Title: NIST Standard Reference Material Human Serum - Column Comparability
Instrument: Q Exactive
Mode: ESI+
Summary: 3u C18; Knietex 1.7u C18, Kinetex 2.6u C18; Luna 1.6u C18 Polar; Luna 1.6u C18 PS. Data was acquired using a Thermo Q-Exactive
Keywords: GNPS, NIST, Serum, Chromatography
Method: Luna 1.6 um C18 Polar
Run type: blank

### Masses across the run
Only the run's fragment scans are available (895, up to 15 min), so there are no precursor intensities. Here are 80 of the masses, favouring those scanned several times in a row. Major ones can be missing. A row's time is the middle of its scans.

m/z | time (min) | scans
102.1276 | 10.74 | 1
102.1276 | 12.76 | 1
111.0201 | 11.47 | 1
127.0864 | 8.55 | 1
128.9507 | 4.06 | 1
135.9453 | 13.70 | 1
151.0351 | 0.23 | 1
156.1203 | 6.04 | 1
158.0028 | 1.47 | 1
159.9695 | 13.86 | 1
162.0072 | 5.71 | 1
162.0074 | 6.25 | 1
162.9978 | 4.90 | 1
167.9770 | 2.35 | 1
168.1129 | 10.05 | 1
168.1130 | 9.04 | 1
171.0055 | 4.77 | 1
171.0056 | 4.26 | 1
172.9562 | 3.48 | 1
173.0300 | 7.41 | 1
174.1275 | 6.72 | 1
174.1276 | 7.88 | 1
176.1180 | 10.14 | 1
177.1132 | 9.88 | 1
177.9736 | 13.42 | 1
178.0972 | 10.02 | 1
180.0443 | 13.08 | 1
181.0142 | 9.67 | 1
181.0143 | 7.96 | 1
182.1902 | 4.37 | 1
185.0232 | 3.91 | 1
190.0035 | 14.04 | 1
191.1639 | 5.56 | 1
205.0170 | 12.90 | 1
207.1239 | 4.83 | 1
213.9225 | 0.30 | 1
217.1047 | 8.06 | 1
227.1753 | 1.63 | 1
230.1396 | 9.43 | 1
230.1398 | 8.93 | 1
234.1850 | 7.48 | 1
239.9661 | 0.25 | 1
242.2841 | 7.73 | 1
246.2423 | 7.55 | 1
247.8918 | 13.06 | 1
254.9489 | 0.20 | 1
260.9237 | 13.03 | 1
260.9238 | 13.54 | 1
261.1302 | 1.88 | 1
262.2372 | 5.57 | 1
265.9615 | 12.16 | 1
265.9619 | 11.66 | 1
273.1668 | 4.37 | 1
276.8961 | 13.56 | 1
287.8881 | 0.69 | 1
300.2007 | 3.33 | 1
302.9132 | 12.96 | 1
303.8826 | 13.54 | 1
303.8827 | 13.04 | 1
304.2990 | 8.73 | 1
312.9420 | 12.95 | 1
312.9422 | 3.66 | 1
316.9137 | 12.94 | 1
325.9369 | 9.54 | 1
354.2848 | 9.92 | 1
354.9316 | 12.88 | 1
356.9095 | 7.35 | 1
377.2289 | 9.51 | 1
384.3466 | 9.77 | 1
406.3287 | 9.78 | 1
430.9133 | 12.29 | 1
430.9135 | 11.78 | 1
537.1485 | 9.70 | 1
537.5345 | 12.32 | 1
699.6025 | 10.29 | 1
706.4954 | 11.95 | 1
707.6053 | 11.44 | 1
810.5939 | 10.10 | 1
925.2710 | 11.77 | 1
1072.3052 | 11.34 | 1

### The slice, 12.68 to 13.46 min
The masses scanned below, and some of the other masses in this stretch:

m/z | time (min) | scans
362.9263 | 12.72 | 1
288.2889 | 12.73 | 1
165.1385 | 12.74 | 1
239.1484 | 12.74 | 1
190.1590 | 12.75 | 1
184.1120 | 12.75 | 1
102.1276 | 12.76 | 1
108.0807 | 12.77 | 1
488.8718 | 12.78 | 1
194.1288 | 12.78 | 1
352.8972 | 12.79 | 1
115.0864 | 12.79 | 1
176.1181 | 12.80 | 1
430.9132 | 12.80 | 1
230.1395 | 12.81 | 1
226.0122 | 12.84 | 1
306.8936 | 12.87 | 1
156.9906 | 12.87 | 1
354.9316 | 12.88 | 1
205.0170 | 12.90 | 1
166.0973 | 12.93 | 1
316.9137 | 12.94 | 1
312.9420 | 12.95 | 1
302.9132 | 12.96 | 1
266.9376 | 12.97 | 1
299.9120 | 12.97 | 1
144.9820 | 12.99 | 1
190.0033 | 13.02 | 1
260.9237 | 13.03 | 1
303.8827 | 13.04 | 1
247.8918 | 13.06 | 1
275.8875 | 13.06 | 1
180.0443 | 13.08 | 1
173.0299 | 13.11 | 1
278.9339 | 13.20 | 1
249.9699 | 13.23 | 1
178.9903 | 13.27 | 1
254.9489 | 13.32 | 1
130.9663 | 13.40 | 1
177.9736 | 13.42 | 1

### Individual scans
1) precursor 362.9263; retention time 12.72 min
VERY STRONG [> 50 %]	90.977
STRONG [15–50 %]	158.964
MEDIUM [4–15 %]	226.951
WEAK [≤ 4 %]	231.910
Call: Reads as salt cluster ion.

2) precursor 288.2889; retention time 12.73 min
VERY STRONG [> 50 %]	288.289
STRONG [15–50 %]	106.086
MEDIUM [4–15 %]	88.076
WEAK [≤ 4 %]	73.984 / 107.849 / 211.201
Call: Ion formula C17H38NO2+; adduct and structure open.
Fragment ions:
  m/z 88.076 C4H10NO+
  m/z 106.086 C4H12NO2+
  m/z 288.289 precursor

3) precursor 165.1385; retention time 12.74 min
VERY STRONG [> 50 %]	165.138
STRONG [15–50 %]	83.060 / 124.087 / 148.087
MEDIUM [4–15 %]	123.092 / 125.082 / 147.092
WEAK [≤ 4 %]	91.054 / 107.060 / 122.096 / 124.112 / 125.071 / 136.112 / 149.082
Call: Tentative composition C10H17N2+. This spectrum alone may not be enough to confirm it.

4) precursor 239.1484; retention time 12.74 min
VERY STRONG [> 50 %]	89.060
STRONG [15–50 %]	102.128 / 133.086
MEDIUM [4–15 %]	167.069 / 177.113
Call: [M+H]+ of C10H22O6; best candidate, uncertain: pentaethylene glycol, OCCOCCOCCOCCOCCO.
Fragment ions:
  m/z 89.060 C4H9O2+
  m/z 133.086 C6H13O3+
  m/z 177.113 C8H17O4+ loss of C2H6O2
Structure candidates for C10H22O6 [M+H]+, most likely first:
  pentaethylene glycol, OCCOCCOCCOCCOCCO (68%)
  COCC(O)COCCOCCOCCO (3%)
  other (29%)

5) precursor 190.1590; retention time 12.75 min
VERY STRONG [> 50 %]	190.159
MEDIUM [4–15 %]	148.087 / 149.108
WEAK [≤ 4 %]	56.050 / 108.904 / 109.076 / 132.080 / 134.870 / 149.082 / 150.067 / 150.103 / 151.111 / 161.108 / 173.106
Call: No formula scored well. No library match.

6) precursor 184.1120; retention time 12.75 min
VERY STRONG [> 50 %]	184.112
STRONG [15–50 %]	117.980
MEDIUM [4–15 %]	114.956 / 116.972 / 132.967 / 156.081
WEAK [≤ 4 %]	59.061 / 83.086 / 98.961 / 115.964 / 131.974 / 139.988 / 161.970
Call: Reads as inorganic or metal-containing ion.

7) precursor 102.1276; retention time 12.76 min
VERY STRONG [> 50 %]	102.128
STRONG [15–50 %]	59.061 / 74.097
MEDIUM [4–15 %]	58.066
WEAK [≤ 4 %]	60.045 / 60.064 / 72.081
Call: Ion formula C6H16N+; adduct and structure open.

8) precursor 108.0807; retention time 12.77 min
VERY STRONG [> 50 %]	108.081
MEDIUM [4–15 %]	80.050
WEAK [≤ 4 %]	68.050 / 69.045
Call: C7H10N+; most likely C7H9N as [M+H]+. No structure assigned.
Fragment ions:
  m/z 68.050 C4H6N+ loss of C3H4
  m/z 80.050 C5H6N+ loss of C2H4
  m/z 108.081 precursor
Structure candidates, most likely first:
  3-ethylpyridine, CCc1cccnc1 as [M+H]+ (10%)
  1-ethylpyridin-1-ium, CC[n+]1ccccc1 as [M]+ (5%)
  other (85%)

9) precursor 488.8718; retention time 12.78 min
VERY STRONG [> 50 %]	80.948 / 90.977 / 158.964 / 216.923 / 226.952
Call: Reads as inorganic or metal-containing ion.

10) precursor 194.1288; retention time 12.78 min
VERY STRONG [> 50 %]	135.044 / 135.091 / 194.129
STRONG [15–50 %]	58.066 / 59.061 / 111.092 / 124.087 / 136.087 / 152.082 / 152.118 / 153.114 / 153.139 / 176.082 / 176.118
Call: C10H16N3O+; most likely C10H15N3O as [M+H]+. No structure assigned.
Fragment ions:
  m/z 58.066 C3H8N+
  m/z 59.061 C2H7N2+
  m/z 111.092 C6H11N2+ loss of C4H5NO
  m/z 124.087 C6H10N3+ loss of C4H6O
  m/z 135.091 C8H11N2+ loss of C2H5NO
  m/z 136.087 C7H10N3+ loss of C3H6O
  m/z 152.082 C7H10N3O+ loss of C3H6
  m/z 152.118 C8H14N3+ loss of C2H2O
  m/z 176.118 C10H14N3+ loss of H2O
  m/z 194.129 precursor

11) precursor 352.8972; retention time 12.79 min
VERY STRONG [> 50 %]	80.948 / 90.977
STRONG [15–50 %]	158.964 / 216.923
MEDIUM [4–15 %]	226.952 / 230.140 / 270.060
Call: Reads as inorganic or metal-containing ion.

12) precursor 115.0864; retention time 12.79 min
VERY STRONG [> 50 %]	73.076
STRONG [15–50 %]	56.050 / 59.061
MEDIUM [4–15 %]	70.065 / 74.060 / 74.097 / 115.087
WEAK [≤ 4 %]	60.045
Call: C5H11N2O+; most likely C5H10N2O as [M+H]+. No structure assigned.
Fragment ions:
  m/z 56.050 C3H6N+ loss of C2H5NO
  m/z 59.061 C2H7N2+ loss of C3H4O
  m/z 70.065 C4H8N+ loss of CH3NO
  m/z 73.076 C3H9N2+ loss of C2H2O
  m/z 74.060 C3H8NO+ loss of C2H3N
  m/z 115.087 precursor
Structure candidates for C5H10N2O [M+H]+, most likely first:
  N-(1-aminopropylidene)acetamide, CCC(N)=NC(C)=O (12%)
  N-ethanimidoyl-N-methylacetamide, CC(=N)N(C)C(C)=O (5%)
  other (83%)

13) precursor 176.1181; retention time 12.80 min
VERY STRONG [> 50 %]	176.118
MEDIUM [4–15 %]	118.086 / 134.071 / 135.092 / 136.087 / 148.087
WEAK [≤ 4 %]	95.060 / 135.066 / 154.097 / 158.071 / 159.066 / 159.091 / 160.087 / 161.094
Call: Ion formula C10H14N3+; adduct and structure open. A better scan would help confirm this.
Fragment ions:
  m/z 95.060 C5H7N2+ loss of C5H7N
  m/z 134.071 C7H8N3+ loss of C3H6
  m/z 135.092 C8H11N2+ loss of C2H3N
  m/z 136.087 C7H10N3+ loss of C3H4
  m/z 148.087 C8H10N3+ loss of C2H4
  m/z 159.091 C10H11N2+ loss of NH3
  m/z 160.087 C9H10N3+ loss of CH4
  m/z 161.094 C9H11N3+•
  m/z 176.118 precursor

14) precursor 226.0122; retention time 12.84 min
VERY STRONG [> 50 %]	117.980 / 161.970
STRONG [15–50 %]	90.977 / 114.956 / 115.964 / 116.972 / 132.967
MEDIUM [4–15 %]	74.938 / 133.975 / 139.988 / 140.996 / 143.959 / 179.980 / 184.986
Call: Reads as inorganic or metal-containing ion.

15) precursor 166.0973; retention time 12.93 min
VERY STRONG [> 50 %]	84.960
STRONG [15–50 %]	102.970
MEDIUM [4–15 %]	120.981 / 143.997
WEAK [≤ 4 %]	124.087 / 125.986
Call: Ion formula C8H12N3O+; adduct and structure open. A better scan would help confirm this. Some main peaks are unassigned, so the spectrum may be mixed.

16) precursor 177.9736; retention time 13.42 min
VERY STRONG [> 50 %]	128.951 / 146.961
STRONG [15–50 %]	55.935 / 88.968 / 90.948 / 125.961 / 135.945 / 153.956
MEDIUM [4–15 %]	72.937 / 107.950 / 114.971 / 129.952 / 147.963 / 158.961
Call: Reads as inorganic or metal-containing ion.

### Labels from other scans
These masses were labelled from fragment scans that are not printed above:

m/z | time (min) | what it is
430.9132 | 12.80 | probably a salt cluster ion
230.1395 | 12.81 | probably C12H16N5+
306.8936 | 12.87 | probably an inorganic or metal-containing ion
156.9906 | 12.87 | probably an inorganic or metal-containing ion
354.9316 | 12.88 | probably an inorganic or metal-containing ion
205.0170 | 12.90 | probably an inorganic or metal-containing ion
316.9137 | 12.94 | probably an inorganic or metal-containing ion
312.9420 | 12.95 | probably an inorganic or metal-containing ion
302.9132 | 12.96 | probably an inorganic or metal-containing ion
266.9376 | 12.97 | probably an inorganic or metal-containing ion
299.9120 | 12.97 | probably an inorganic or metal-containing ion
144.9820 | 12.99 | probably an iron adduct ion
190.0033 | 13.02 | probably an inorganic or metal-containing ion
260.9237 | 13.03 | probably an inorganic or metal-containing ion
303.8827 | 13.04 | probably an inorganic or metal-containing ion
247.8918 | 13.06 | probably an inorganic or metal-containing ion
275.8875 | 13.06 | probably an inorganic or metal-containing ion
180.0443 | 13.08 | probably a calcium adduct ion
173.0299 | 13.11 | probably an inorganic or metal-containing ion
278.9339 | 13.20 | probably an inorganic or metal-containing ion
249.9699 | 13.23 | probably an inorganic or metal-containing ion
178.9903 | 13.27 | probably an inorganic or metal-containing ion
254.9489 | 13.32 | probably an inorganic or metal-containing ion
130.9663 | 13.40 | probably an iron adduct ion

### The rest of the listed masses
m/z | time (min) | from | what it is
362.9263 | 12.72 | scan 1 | probably a salt cluster ion
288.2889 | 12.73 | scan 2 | C17H38NO2+
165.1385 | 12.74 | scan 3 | tentatively C10H17N2+
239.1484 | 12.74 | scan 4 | tentatively pentaethylene glycol, C10H22O6 [M+H]+, usually a lab contaminant
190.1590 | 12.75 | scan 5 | unknown
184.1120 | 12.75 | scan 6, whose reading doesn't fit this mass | unknown
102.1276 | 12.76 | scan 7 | probably C6H16N+
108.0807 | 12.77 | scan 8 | probably C7H9N [M+H]+
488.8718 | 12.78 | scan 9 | probably an inorganic or metal-containing ion
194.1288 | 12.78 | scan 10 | probably C10H15N3O [M+H]+
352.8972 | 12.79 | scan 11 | probably an inorganic or metal-containing ion
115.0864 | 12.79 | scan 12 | probably C5H10N2O [M+H]+
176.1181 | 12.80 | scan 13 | probably C10H14N3+
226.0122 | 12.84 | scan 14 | probably an inorganic or metal-containing ion
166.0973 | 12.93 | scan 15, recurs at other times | probably C8H12N3O+ (the spectrum may be mixed) (perhaps background, or a peak's tail)
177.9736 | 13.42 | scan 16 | probably an inorganic or metal-containing ion